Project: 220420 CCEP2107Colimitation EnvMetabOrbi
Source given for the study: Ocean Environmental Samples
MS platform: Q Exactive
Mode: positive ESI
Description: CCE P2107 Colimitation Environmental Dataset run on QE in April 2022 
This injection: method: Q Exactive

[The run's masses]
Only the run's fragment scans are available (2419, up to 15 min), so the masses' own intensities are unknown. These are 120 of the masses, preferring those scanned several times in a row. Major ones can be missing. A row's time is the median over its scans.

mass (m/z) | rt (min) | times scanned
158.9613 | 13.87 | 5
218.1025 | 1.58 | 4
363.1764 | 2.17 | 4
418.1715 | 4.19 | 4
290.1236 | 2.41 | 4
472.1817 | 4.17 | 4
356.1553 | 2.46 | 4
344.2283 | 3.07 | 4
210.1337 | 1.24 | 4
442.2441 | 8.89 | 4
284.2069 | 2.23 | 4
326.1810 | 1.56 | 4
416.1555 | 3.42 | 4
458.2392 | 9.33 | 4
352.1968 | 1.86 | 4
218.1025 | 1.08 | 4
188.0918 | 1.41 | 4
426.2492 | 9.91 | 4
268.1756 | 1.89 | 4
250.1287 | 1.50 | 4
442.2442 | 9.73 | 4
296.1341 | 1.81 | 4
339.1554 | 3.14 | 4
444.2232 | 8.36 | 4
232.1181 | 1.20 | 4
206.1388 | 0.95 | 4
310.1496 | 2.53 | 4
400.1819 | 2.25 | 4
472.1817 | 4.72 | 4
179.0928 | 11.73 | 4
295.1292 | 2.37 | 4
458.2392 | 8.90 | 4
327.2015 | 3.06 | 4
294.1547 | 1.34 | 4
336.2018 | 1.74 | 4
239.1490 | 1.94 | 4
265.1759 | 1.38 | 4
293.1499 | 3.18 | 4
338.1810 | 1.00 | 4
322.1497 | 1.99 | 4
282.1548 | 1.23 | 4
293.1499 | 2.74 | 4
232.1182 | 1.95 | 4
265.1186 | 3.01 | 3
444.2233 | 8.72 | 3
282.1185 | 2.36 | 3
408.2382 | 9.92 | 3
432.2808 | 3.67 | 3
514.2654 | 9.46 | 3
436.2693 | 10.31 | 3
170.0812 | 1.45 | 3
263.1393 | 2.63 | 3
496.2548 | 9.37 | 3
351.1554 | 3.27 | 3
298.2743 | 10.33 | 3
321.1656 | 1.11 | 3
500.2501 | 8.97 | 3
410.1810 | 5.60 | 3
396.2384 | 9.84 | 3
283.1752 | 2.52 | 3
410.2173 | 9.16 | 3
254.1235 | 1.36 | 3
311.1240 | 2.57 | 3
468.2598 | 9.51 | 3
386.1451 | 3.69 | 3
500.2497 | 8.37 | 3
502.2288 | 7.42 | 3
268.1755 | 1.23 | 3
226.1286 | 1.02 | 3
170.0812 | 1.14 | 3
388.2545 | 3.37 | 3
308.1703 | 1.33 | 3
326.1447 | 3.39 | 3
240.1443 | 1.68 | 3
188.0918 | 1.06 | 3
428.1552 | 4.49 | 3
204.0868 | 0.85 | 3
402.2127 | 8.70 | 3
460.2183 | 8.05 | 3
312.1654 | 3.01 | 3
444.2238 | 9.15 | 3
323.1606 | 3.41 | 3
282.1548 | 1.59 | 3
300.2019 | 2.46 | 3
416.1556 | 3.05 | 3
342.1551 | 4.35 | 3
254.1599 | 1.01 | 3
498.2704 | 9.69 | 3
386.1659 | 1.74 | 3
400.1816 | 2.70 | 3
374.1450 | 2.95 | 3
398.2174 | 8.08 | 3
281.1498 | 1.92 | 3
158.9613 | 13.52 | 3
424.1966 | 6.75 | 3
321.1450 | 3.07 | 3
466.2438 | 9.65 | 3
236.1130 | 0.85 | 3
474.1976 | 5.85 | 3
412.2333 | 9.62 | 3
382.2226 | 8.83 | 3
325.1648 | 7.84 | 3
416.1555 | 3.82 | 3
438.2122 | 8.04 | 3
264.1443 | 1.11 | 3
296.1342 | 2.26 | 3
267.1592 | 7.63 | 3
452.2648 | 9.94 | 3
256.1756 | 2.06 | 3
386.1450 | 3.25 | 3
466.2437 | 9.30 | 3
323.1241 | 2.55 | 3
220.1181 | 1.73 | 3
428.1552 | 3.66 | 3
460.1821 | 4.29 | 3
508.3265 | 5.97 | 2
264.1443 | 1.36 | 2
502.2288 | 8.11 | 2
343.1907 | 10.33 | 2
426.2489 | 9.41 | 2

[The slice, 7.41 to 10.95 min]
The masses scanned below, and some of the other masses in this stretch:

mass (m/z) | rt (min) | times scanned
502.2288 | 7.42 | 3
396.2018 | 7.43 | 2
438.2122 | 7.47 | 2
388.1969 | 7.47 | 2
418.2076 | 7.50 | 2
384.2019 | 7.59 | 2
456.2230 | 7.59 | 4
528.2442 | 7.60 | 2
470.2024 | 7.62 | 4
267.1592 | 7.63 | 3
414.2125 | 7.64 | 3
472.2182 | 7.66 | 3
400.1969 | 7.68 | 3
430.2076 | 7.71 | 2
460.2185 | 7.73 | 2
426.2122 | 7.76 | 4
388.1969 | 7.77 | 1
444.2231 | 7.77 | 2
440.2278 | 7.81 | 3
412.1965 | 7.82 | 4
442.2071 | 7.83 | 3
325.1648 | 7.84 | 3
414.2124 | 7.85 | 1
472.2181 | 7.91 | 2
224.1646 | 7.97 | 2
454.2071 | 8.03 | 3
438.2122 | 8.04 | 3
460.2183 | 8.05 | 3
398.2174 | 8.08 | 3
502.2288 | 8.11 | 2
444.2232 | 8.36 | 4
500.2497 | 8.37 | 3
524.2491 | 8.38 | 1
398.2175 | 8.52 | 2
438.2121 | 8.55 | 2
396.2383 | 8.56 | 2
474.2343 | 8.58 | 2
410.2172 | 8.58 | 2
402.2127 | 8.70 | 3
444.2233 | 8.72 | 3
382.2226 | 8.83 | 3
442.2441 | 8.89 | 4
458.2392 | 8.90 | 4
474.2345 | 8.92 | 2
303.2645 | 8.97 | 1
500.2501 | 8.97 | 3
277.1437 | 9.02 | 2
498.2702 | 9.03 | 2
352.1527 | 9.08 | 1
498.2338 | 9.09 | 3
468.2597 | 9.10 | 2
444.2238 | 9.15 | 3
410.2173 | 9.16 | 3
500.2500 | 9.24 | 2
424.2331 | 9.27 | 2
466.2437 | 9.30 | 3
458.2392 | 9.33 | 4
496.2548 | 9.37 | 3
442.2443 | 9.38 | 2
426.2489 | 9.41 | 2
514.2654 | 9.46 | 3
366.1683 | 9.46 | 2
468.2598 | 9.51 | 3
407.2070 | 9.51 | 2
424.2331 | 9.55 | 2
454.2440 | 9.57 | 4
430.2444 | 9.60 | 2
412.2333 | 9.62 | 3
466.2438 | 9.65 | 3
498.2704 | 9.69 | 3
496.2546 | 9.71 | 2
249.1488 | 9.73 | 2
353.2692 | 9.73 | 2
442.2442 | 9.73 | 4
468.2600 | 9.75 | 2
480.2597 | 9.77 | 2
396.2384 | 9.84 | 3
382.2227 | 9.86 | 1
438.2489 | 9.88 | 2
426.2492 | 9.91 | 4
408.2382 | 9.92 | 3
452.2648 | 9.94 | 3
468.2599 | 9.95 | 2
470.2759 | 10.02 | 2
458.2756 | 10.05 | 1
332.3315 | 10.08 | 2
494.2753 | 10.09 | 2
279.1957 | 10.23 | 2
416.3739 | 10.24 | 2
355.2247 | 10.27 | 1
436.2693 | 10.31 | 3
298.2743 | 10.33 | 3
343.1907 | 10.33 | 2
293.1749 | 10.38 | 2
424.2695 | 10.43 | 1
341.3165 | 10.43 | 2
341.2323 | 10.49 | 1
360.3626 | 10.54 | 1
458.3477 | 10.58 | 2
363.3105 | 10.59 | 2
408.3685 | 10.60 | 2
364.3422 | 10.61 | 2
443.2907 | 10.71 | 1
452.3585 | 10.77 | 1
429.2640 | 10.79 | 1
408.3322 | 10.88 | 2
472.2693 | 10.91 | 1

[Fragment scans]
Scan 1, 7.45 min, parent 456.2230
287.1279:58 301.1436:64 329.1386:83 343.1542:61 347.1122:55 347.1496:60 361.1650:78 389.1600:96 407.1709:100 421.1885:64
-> Ion formula C22H34NO9+; adduct and structure open. Confidence 1.00.
Assigned peaks:
- 329.1386 C19H21O5+
- 343.1542 C20H23O5+
- 347.1496 C19H23O6+
- 361.1650 C20H25O6+
- 389.1600 C21H25O7+
- 407.1709 C21H27O8+

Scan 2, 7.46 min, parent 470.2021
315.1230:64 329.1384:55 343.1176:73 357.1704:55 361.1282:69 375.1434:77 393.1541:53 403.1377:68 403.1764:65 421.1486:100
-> Ion C22H32NO10+, likely [M+NH4]+ of C22H28O10; structure open. Confidence 0.96.
Assigned peaks:
- 329.1384 C19H21O5+
- 343.1176 C19H19O6+
- 357.1704 C21H25O5+
- 361.1282 C19H21O7+
- 375.1434 C20H23O7+
- 393.1541 C20H25O8+ loss of C2H7NO2
- 421.1486 C21H25O9+

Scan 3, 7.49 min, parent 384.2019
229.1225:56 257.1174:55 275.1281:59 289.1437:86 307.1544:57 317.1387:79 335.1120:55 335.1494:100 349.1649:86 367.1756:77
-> Ion C19H30NO7+, likely [M+NH4]+ of C19H26O7; structure open. Confidence 0.99.
Assigned peaks:
- 257.1174 C16H17O3+
- 275.1281 C16H19O4+
- 289.1437 C17H21O4+
- 307.1544 C17H23O5+ loss of C2H7NO2
- 317.1387 C18H21O5+
- 335.1494 C18H23O6+
- 349.1649 C19H25O6+ loss of H2O + NH3
- 367.1756 C19H27O7+ loss of NH3

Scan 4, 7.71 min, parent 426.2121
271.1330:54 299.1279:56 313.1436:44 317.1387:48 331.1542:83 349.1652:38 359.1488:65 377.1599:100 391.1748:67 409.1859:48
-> Ion C21H32NO8+, likely [M+NH4]+ of C21H28O8; structure open. Confidence 0.96.
Assigned peaks:
- 299.1279 C18H19O4+
- 313.1436 C19H21O4+
- 317.1387 C18H21O5+
- 331.1542 C19H23O5+
- 349.1652 C19H25O6+ loss of C2H7NO2
- 359.1488 C20H23O6+
- 377.1599 C20H25O7+
- 391.1748 C21H27O7+ loss of H2O + NH3
- 409.1859 C21H29O8+ loss of NH3

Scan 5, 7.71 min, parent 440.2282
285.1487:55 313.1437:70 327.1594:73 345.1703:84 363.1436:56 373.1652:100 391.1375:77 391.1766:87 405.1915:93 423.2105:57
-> Ion C22H34NO8+, likely [M+NH4]+ of C22H30O8; structure open. Confidence 0.99.
Assigned peaks:
- 313.1437 C19H21O4+
- 327.1594 C20H23O4+
- 345.1703 C20H25O5+
- 363.1436 C19H23O7+
- 373.1652 C21H25O6+
- 391.1766 C21H27O7+
- 405.1915 C22H29O7+ loss of H2O + NH3

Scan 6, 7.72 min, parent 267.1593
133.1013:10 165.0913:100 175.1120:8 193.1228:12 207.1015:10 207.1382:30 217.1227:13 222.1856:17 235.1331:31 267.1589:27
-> Ion formula C15H23O4+; adduct and structure open. Confidence 1.00.
Assigned peaks:
- 133.1013 C10H13+ loss of C5H10O4
- 165.0913 C10H13O2+ loss of C5H10O2
- 175.1120 C12H15O+ loss of C3H8O3
- 193.1228 C12H17O2+ loss of C3H6O2
- 207.1015 C12H15O3+ loss of C3H8O
- 207.1382 C13H19O2+ loss of C2H4O2
- 217.1227 C14H17O2+
- 235.1331 C14H19O3+ loss of CH4O
- 267.1589 C15H23O4+ precursor

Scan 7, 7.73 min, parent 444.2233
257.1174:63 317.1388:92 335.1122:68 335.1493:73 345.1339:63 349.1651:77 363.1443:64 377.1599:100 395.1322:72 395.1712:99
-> Ion C21H34NO9+, likely [M+NH4]+ of C21H30O9; structure open. Confidence 0.99.
Assigned peaks:
- 317.1388 C18H21O5+
- 335.1493 C18H23O6+
- 345.1339 C19H21O6+
- 349.1651 C19H25O6+
- 363.1443 C19H23O7+
- 377.1599 C20H25O7+
- 395.1712 C20H27O8+

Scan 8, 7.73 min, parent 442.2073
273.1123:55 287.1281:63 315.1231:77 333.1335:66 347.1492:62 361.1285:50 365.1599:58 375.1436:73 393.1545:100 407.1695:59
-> Ion C21H32NO9+, likely [M+NH4]+ of C21H28O9; structure open. Confidence 1.00.
Assigned peaks:
- 315.1231 C18H19O5+
- 333.1335 C18H21O6+
- 347.1492 C19H23O6+
- 361.1285 C19H21O7+
- 365.1599 C19H25O7+ loss of C2H7NO2
- 375.1436 C20H23O7+
- 393.1545 C20H25O8+
- 407.1695 C21H27O8+ loss of H2O + NH3

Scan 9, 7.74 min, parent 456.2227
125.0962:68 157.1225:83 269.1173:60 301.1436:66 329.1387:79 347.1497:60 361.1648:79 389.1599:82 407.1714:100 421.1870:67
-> Ion C22H34NO9+, likely [M+NH4]+ of C22H30O9; structure open. Confidence 0.97.
Assigned peaks:
- 125.0962 C8H13O+
- 157.1225 C9H17O2+
- 329.1387 C19H21O5+
- 347.1497 C19H23O6+
- 361.1648 C20H25O6+
- 389.1599 C21H25O7+
- 407.1714 C21H27O8+
- 421.1870 C22H29O8+ loss of H2O + NH3

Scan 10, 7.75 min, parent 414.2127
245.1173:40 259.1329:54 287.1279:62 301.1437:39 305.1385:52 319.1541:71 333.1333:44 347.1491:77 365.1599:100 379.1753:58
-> Ion C20H32NO8+, likely [M+NH4]+ of C20H28O8; structure open. Confidence 0.99.
Assigned peaks:
- 287.1279 C17H19O4+
- 301.1437 C18H21O4+
- 305.1385 C17H21O5+
- 319.1541 C18H23O5+
- 333.1333 C18H21O6+
- 347.1491 C19H23O6+
- 365.1599 C19H25O7+
- 379.1753 C20H27O7+ loss of H2O + NH3

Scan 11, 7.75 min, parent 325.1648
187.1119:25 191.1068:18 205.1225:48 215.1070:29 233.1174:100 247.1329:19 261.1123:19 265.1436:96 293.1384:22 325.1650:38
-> Ion C17H25O6+, likely [M+H]+ of C17H24O6; structure open. Confidence 0.88.
Assigned peaks:
- 187.1119 C13H15O+ loss of C4H10O5
- 191.1068 C12H15O2+ loss of C5H10O4
- 205.1225 C13H17O2+ loss of C4H8O4
- 215.1070 C14H15O2+
- 233.1174 C14H17O3+ loss of C3H8O3
- 247.1329 C15H19O3+ loss of C2H6O3
- 261.1123 C15H17O4+
- 265.1436 C15H21O4+ loss of C2H4O2
- 293.1384 C16H21O5+ loss of CH4O
- 325.1650 C17H25O6+ precursor

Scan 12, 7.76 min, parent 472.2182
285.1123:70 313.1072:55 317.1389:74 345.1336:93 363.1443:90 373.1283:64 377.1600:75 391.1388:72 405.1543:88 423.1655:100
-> Ion C22H34NO10+, likely [M+NH4]+ of C22H30O10; structure open. Confidence 0.98.
Assigned peaks:
- 345.1336 C19H21O6+
- 363.1443 C19H23O7+
- 373.1283 C20H21O7+
- 377.1600 C20H25O7+
- 391.1388 C20H23O8+
- 405.1543 C21H25O8+
- 423.1655 C21H27O9+

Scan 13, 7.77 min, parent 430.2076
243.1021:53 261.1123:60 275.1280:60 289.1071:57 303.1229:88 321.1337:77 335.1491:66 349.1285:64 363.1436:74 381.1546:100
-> Ion C20H32NO9+, likely [M+NH4]+ of C20H28O9; structure open. Confidence 0.98.
Assigned peaks:
- 303.1229 C17H19O5+
- 321.1337 C17H21O6+
- 335.1491 C18H23O6+
- 349.1285 C18H21O7+
- 363.1436 C19H23O7+
- 381.1546 C19H25O8+

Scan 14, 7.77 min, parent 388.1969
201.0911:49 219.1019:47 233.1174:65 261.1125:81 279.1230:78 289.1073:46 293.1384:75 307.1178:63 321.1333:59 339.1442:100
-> Ion C18H30NO8+, likely [M+NH4]+ of C18H26O8; structure open. Confidence 0.98.
Assigned peaks:
- 201.0911 C13H13O2+
- 261.1125 C15H17O4+
- 279.1230 C15H19O5+
- 289.1073 C16H17O5+
- 293.1384 C16H21O5+
- 307.1178 C16H19O6+
- 321.1333 C17H21O6+
- 339.1442 C17H23O7+

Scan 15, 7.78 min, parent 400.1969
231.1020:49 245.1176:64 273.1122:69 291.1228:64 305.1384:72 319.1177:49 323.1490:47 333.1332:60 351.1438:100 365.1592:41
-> Ion C19H30NO8+, likely [M+NH4]+ of C19H26O8; structure open. Confidence 0.99.
Assigned peaks:
- 273.1122 C16H17O4+
- 291.1228 C16H19O5+
- 305.1384 C17H21O5+
- 319.1177 C17H19O6+
- 323.1490 C17H23O6+ loss of C2H7NO2
- 333.1332 C18H21O6+
- 351.1438 C18H23O7+
- 365.1592 C19H25O7+ loss of H2O + NH3

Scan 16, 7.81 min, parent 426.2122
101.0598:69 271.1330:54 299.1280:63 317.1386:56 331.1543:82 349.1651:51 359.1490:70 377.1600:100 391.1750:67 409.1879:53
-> Ion C21H32NO8+, likely [M+NH4]+ of C21H28O8; structure open. Confidence 0.95.
Assigned peaks:
- 101.0598 C5H9O2+
- 299.1280 C18H19O4+
- 317.1386 C18H21O5+
- 331.1543 C19H23O5+
- 349.1651 C19H25O6+ loss of C2H7NO2
- 359.1490 C20H23O6+
- 377.1600 C20H25O7+
- 391.1750 C21H27O7+ loss of H2O + NH3

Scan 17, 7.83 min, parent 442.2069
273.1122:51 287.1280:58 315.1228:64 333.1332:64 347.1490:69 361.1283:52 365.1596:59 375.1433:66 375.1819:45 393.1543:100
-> Ion C21H32NO9+, likely [M+NH4]+ of C21H28O9; structure open. Confidence 1.00.
Assigned peaks:
- 315.1228 C18H19O5+
- 333.1332 C18H21O6+
- 347.1490 C19H23O6+
- 361.1283 C19H21O7+
- 365.1596 C19H25O7+ loss of C2H7NO2
- 375.1433 C20H23O7+
- 393.1543 C20H25O8+

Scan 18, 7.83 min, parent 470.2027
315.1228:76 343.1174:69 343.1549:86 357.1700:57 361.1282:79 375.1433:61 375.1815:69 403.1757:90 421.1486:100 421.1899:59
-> Ion C22H32NO10+, likely [M+NH4]+ of C22H28O10; structure open. Confidence 0.96.
Assigned peaks:
- 343.1174 C19H19O6+
- 343.1549 C20H23O5+
- 357.1700 C21H25O5+
- 361.1282 C19H21O7+
- 375.1433 C20H23O7+
- 375.1815 C21H27O6+ loss of CH5NO4
- 421.1486 C21H25O9+

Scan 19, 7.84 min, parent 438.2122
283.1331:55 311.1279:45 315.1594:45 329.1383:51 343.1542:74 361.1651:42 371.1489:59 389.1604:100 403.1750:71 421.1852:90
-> Ion C22H32NO8+, likely [M+NH4]+ of C22H28O8; structure open. Confidence 0.99.
Assigned peaks:
- 311.1279 C19H19O4+
- 315.1594 C19H23O4+ loss of C3H9NO4
- 329.1383 C19H21O5+
- 343.1542 C20H23O5+
- 361.1651 C20H25O6+ loss of C2H7NO2
- 371.1489 C21H23O6+
- 389.1604 C21H25O7+
- 403.1750 C22H27O7+ loss of H2O + NH3
- 421.1852 C22H29O8+ loss of NH3

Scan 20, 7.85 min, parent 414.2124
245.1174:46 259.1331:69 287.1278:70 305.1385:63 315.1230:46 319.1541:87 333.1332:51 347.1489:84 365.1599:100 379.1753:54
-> Ion C20H32NO8+, likely [M+NH4]+ of C20H28O8; structure open. Confidence 0.99.
Assigned peaks:
- 287.1278 C17H19O4+
- 305.1385 C17H21O5+
- 315.1230 C18H19O5+
- 319.1541 C18H23O5+
- 333.1332 C18H21O6+
- 347.1489 C19H23O6+
- 365.1599 C19H25O7+
- 379.1753 C20H27O7+ loss of H2O + NH3

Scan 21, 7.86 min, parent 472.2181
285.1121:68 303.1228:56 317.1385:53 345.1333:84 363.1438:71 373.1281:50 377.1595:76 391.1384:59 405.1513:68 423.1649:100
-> Ion C22H34NO10+, likely [M+NH4]+ of C22H30O10; structure open. Confidence 0.98.
Assigned peaks:
- 345.1333 C19H21O6+
- 363.1438 C19H23O7+
- 373.1281 C20H21O7+
- 377.1595 C20H25O7+
- 391.1384 C20H23O8+
- 423.1649 C21H27O9+

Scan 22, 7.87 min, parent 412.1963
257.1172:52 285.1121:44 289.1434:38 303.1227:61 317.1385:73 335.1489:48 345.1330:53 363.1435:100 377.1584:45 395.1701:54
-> Ion C20H30NO8+, likely [M+NH4]+ of C20H26O8; structure open. Confidence 0.98.
Assigned peaks:
- 285.1121 C17H17O4+
- 289.1434 C17H21O4+ loss of C3H9NO4
- 303.1227 C17H19O5+
- 317.1385 C18H21O5+
- 335.1489 C18H23O6+ loss of C2H7NO2
- 345.1330 C19H21O6+
- 363.1435 C19H23O7+
- 395.1701 C20H27O8+ loss of NH3

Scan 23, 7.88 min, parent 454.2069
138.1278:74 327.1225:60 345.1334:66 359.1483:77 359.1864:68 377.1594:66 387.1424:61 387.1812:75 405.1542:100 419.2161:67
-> Ion formula C22H32NO9+; adduct and structure open. Confidence 0.99.
Assigned peaks:
- 327.1225 C19H19O5+
- 345.1334 C19H21O6+
- 359.1483 C20H23O6+
- 359.1864 C21H27O5+ loss of CH5NO4
- 377.1594 C20H25O7+ loss of C2H7NO2
- 405.1542 C21H25O8+

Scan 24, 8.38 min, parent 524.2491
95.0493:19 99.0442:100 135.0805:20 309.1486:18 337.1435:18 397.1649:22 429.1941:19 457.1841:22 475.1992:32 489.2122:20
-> Tentative composition C26H38NO10+. Confidence 0.73.
Assigned peaks:
- 95.0493 C6H7O+
- 99.0442 C5H7O2+
- 135.0805 C9H11O+
- 397.1649 C23H25O6+
- 489.2122 C26H33O9+ loss of H2O + NH3

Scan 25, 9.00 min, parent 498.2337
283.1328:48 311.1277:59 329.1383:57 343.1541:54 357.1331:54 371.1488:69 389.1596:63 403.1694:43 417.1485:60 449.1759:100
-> Tentative composition C24H36NO10+. Confidence 0.69.
Assigned peaks:
- 371.1488 C21H23O6+
- 389.1596 C21H25O7+

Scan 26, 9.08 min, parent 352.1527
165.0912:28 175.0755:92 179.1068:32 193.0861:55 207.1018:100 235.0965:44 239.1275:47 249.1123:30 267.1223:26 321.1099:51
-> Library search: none. No formula scored well. Precursor loses CH5N to 321.1099. Low-mass fragments fit 165.0912 C10H13O2+.

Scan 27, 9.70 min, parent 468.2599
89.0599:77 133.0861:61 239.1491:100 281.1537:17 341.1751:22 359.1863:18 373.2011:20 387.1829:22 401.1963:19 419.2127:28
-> Ion C24H38NO8+, likely [M+NH4]+ of C24H34O8; structure open. Confidence 0.98.
Assigned peaks:
- 89.0599 C4H9O2+
- 133.0861 C6H13O3+
- 239.1491 C10H23O6+
- 341.1751 C21H25O4+
- 359.1863 C21H27O5+
- 373.2011 C22H29O5+
- 401.1963 C23H29O6+

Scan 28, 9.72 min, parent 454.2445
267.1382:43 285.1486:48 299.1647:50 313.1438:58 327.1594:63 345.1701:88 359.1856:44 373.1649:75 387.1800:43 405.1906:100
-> Ion C23H36NO8+, likely [M+NH4]+ of C23H32O8; structure open. Confidence 0.97.
Assigned peaks:
- 327.1594 C20H23O4+
- 345.1701 C20H25O5+
- 359.1856 C21H27O5+
- 373.1649 C21H25O6+
- 387.1800 C22H27O6+
- 405.1906 C22H29O7+

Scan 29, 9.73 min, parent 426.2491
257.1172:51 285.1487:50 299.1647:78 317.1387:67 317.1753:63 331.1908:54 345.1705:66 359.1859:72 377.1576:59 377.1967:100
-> Ion C22H36NO7+, likely [M+NH4]+ of C22H32O7; structure open. Confidence 0.97.
Assigned peaks:
- 299.1647 C19H23O3+
- 317.1753 C19H25O4+
- 331.1908 C20H27O4+
- 345.1705 C20H25O5+
- 359.1859 C21H27O5+
- 377.1967 C21H29O6+

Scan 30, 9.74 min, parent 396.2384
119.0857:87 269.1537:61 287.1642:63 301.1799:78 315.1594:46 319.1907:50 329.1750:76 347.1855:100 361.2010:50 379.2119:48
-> Ion C21H34NO6+, likely [M+NH4]+ of C21H30O6; structure open. Confidence 0.99.
Assigned peaks:
- 119.0857 C9H11+
- 269.1537 C18H21O2+
- 287.1642 C18H23O3+
- 301.1799 C19H25O3+
- 315.1594 C19H23O4+
- 319.1907 C19H27O4+ loss of C2H7NO2
- 329.1750 C20H25O4+
- 347.1855 C20H27O5+
- 361.2010 C21H29O5+ loss of H2O + NH3
- 379.2119 C21H31O6+ loss of NH3

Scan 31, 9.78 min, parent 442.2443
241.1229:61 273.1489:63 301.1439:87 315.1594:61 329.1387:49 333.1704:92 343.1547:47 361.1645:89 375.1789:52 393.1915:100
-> Ion C22H36NO8+, likely [M+NH4]+ of C22H32O8; structure open. Confidence 0.96.
Assigned peaks:
- 241.1229 C16H17O2+
- 315.1594 C19H23O4+
- 329.1387 C19H21O5+
- 333.1704 C19H25O5+
- 343.1547 C20H23O5+
- 361.1645 C20H25O6+
- 393.1915 C21H29O7+

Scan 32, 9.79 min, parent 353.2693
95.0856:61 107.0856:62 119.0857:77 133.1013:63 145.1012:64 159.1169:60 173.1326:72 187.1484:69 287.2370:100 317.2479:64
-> Ion C21H37O4+, likely [M+H]+ of C21H36O4; structure open. Confidence 0.93.
Assigned peaks:
- 95.0856 C7H11+
- 107.0856 C8H11+
- 119.0857 C9H11+
- 133.1013 C10H13+
- 145.1012 C11H13+
- 159.1169 C12H15+
- 173.1326 C13H17+
- 187.1484 C14H19+
- 287.2370 C20H31O+
- 317.2479 C21H33O2+ loss of 2 H2O

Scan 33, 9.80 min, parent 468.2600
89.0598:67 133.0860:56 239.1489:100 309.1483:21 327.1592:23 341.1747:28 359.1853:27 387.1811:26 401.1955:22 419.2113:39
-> Ion C24H38NO8+, likely [M+NH4]+ of C24H34O8; structure open. Confidence 0.98.
Assigned peaks:
- 89.0598 C4H9O2+
- 133.0860 C6H13O3+
- 239.1489 C10H23O6+
- 341.1747 C21H25O4+
- 359.1853 C21H27O5+
- 387.1811 C22H27O6+
- 401.1955 C23H29O6+

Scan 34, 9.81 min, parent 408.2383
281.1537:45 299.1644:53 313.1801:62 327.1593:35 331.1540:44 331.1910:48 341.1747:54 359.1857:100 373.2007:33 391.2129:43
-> Ion C22H34NO6+, likely [M+NH4]+ of C22H30O6; structure open. Confidence 0.98.
Assigned peaks:
- 281.1537 C19H21O2+
- 299.1644 C19H23O3+
- 313.1801 C20H25O3+
- 327.1593 C20H23O4+
- 331.1540 C19H23O5+
- 331.1910 C20H27O4+ loss of C2H7NO2
- 341.1747 C21H25O4+
- 359.1857 C21H27O5+
- 373.2007 C22H29O5+ loss of H2O + NH3
- 391.2129 C22H31O6+ loss of NH3

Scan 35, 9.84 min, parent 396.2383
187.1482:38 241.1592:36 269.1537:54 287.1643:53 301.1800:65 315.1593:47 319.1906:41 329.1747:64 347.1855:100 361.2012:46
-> Ion C21H34NO6+, likely [M+NH4]+ of C21H30O6; structure open. Confidence 0.97.
Assigned peaks:
- 187.1482 C14H19+
- 269.1537 C18H21O2+
- 287.1643 C18H23O3+
- 301.1800 C19H25O3+
- 315.1593 C19H23O4+
- 319.1906 C19H27O4+ loss of C2H7NO2
- 329.1747 C20H25O4+
- 347.1855 C20H27O5+
- 361.2012 C21H29O5+ loss of H2O + NH3

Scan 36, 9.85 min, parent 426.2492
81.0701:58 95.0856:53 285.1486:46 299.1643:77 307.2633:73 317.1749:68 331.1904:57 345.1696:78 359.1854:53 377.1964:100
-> Ion C22H36NO7+, likely [M+NH4]+ of C22H32O7; structure open. Confidence 0.98.
Assigned peaks:
- 81.0701 C6H9+
- 95.0856 C7H11+
- 299.1643 C19H23O3+
- 307.2633 C20H35O2+ loss of C2HNO5
- 317.1749 C19H25O4+
- 331.1904 C20H27O4+
- 345.1696 C20H25O5+
- 359.1854 C21H27O5+
- 377.1964 C21H29O6+

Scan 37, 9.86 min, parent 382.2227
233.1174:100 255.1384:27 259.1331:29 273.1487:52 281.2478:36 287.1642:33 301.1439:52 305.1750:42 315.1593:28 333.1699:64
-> Ion C20H32NO6+, likely [M+NH4]+ of C20H28O6; structure open. Confidence 0.97.
Assigned peaks:
- 233.1174 C14H17O3+ loss of C6H15NO3
- 255.1384 C17H19O2+
- 273.1487 C17H21O3+
- 287.1642 C18H23O3+
- 301.1439 C18H21O4+
- 305.1750 C18H25O4+ loss of C2H7NO2
- 315.1593 C19H23O4+
- 333.1699 C19H25O5+

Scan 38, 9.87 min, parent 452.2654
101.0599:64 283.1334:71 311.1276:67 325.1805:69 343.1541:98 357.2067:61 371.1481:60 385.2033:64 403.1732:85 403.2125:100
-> Ion C24H38NO7+, likely [M+NH4]+ of C24H34O7; structure open. Confidence 0.97.
Assigned peaks:
- 101.0599 C5H9O2+
- 325.1805 C21H25O3+
- 357.2067 C22H29O4+
- 403.2125 C23H31O6+

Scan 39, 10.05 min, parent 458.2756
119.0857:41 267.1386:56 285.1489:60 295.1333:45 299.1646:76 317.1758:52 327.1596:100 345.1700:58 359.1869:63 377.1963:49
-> Tentative composition C23H40NO8+. Another ion of the same compound would help confirm this. Confidence 0.64.
Assigned peaks:
- 119.0857 C9H11+
- 327.1596 C20H23O4+
- 345.1700 C20H25O5+
- 377.1963 C21H29O6+

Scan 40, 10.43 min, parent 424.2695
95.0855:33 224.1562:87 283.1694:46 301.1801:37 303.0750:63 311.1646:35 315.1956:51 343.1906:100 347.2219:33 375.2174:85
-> Tentative composition C23H38NO6+. Confidence 0.78.
Assigned peaks:
- 95.0855 C7H11+
- 224.1562 C17H20+•
- 311.1646 C20H23O3+
- 315.1956 C20H27O3+
- 343.1906 C21H27O4+
- 347.2219 C21H31O4+ loss of C2H7NO2
- 375.2174 C22H31O5+

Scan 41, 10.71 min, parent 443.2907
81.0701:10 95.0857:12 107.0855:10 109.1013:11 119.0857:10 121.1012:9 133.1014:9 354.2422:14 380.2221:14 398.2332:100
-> Tentative composition C26H39N2O4+. Confidence 0.85.
Assigned peaks:
- 81.0701 C6H9+
- 95.0857 C7H11+
- 107.0855 C8H11+
- 109.1013 C8H13+
- 119.0857 C9H11+
- 121.1012 C9H13+
- 133.1014 C10H13+
- 354.2422 C23H32NO2+ loss of C3H7NO2
- 380.2221 C24H30NO3+
- 398.2332 C24H32NO4+ loss of C2H7N

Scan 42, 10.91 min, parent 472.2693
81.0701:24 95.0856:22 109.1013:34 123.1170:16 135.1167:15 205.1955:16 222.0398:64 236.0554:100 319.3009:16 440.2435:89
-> Ion C27H38NO6+, likely [M+H]+ of C27H37NO6; structure open. Confidence 0.86.
Assigned peaks:
- 81.0701 C6H9+
- 95.0856 C7H11+
- 109.1013 C8H13+
- 123.1170 C9H15+
- 135.1167 C10H15+
- 205.1955 C15H25+
- 222.0398 C10H8NO5+
- 236.0554 C11H10NO5+
- 440.2435 C26H34NO5+ loss of CH4O

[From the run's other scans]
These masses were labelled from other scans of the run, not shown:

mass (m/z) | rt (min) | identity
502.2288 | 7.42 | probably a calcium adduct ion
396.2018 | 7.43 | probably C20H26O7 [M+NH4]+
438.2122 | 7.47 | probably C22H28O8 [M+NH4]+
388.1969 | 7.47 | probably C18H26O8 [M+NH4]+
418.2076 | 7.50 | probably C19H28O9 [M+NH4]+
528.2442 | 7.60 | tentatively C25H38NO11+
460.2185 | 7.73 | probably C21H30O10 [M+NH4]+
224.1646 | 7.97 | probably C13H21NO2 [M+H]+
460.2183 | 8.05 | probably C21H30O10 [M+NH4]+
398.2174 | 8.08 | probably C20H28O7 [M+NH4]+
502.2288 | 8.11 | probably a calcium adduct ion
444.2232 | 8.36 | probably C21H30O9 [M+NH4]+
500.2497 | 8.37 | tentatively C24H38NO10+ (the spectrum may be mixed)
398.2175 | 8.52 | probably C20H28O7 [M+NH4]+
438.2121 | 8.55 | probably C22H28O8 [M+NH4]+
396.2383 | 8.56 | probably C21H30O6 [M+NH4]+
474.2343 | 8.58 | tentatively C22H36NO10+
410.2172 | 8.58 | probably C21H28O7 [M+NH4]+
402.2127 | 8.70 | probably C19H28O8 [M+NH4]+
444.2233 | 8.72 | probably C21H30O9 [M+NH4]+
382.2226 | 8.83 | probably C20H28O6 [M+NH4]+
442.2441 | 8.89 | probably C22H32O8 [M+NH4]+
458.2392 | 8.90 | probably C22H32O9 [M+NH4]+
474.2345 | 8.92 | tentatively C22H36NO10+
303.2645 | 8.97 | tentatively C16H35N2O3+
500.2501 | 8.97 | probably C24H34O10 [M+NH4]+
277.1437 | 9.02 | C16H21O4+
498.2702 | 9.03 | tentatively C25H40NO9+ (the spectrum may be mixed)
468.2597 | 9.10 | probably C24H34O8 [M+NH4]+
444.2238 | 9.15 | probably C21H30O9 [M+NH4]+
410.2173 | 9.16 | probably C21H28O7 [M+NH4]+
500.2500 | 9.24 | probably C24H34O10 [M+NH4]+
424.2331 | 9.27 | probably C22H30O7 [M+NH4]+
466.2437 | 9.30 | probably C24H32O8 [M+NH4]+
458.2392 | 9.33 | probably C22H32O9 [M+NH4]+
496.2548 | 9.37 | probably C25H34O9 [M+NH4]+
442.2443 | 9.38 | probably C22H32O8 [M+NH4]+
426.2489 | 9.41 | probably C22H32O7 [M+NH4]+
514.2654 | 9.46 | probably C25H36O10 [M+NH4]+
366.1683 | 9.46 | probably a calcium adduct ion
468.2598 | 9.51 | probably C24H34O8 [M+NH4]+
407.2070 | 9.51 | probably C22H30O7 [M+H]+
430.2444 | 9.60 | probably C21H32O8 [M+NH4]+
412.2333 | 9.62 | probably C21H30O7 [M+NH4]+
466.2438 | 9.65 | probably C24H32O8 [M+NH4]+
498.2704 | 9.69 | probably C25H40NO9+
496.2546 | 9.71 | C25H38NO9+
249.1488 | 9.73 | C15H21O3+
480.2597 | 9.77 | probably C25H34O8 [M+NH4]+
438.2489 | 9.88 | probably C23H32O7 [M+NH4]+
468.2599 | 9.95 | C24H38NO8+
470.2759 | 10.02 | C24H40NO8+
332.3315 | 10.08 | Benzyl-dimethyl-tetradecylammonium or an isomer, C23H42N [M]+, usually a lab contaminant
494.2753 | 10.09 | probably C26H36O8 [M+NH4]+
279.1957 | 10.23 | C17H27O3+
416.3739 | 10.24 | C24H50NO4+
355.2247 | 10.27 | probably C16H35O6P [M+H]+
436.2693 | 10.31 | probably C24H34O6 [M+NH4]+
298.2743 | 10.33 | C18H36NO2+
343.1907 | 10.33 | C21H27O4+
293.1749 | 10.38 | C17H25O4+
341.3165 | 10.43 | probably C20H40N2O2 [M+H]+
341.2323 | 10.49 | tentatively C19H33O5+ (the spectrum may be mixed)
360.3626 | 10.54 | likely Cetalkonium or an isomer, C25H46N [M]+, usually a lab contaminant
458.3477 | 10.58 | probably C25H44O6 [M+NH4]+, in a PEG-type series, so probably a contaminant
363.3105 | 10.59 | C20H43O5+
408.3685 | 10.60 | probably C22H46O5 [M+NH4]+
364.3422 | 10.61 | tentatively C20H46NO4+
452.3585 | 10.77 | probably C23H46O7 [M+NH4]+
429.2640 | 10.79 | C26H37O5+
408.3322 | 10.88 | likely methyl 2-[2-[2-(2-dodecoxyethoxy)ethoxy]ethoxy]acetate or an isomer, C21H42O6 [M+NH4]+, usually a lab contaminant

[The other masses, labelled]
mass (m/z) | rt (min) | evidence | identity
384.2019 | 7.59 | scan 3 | probably C19H26O7 [M+NH4]+
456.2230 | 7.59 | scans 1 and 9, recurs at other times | probably C22H30O9 [M+NH4]+ (perhaps background, or a peak's tail)
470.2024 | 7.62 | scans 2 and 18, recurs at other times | probably C22H28O10 [M+NH4]+ (perhaps background, or a peak's tail)
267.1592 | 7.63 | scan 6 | C15H23O4+
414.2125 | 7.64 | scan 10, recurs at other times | probably C20H28O8 [M+NH4]+ (perhaps background, or a peak's tail)
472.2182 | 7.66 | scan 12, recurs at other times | probably C22H30O10 [M+NH4]+ (perhaps background, or a peak's tail)
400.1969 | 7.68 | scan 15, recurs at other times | probably C19H26O8 [M+NH4]+ (perhaps background, or a peak's tail)
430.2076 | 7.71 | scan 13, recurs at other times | probably C20H28O9 [M+NH4]+ (perhaps background, or a peak's tail)
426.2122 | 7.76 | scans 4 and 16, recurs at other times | probably C21H28O8 [M+NH4]+ (perhaps background, or a peak's tail)
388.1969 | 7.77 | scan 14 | probably C18H26O8 [M+NH4]+
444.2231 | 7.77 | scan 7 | probably C21H30O9 [M+NH4]+
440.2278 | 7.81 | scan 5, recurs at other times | probably C22H30O8 [M+NH4]+ (perhaps background, or a peak's tail)
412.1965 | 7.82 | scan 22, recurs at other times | probably C20H26O8 [M+NH4]+ (perhaps background, or a peak's tail)
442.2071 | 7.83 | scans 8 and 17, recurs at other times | probably C21H28O9 [M+NH4]+ (perhaps background, or a peak's tail)
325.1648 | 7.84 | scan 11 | probably C17H24O6 [M+H]+
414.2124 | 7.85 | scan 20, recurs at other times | probably C20H28O8 [M+NH4]+ (perhaps background, or a peak's tail)
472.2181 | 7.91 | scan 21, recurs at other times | probably C22H30O10 [M+NH4]+ (perhaps background, or a peak's tail)
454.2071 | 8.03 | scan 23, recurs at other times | C22H32NO9+ (perhaps background, or a peak's tail)
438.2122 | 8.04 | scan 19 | probably C22H28O8 [M+NH4]+
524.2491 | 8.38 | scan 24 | tentatively C26H38NO10+
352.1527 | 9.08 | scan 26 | unassigned
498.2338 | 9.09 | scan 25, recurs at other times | tentatively C24H36NO10+ (perhaps background, or a peak's tail)
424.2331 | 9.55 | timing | probably [M+NH4]+ of the molecule that gives 407.2070 (C22H30O7)
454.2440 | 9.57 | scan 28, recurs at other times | probably C23H32O8 [M+NH4]+ (perhaps background, or a peak's tail)
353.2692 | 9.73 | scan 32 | probably C21H36O4 [M+H]+
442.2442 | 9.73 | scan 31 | probably C22H32O8 [M+NH4]+
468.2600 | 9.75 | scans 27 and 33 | probably C24H34O8 [M+NH4]+
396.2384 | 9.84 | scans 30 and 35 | probably C21H30O6 [M+NH4]+
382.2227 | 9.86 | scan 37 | probably C20H28O6 [M+NH4]+
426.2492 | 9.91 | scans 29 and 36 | probably C22H32O7 [M+NH4]+
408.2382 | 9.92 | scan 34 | probably C22H30O6 [M+NH4]+
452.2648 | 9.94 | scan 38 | probably C24H34O7 [M+NH4]+
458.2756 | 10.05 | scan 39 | tentatively C23H40NO8+
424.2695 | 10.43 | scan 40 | tentatively C23H38NO6+
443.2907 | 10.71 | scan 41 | tentatively C26H39N2O4+
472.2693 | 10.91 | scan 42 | probably C27H37NO6 [M+H]+

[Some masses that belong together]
- At 9.51 min, 2 masses probably come from one molecule, C22H30O7: 407.2070 [M+H]+ and 424.2331 [M+NH4]+.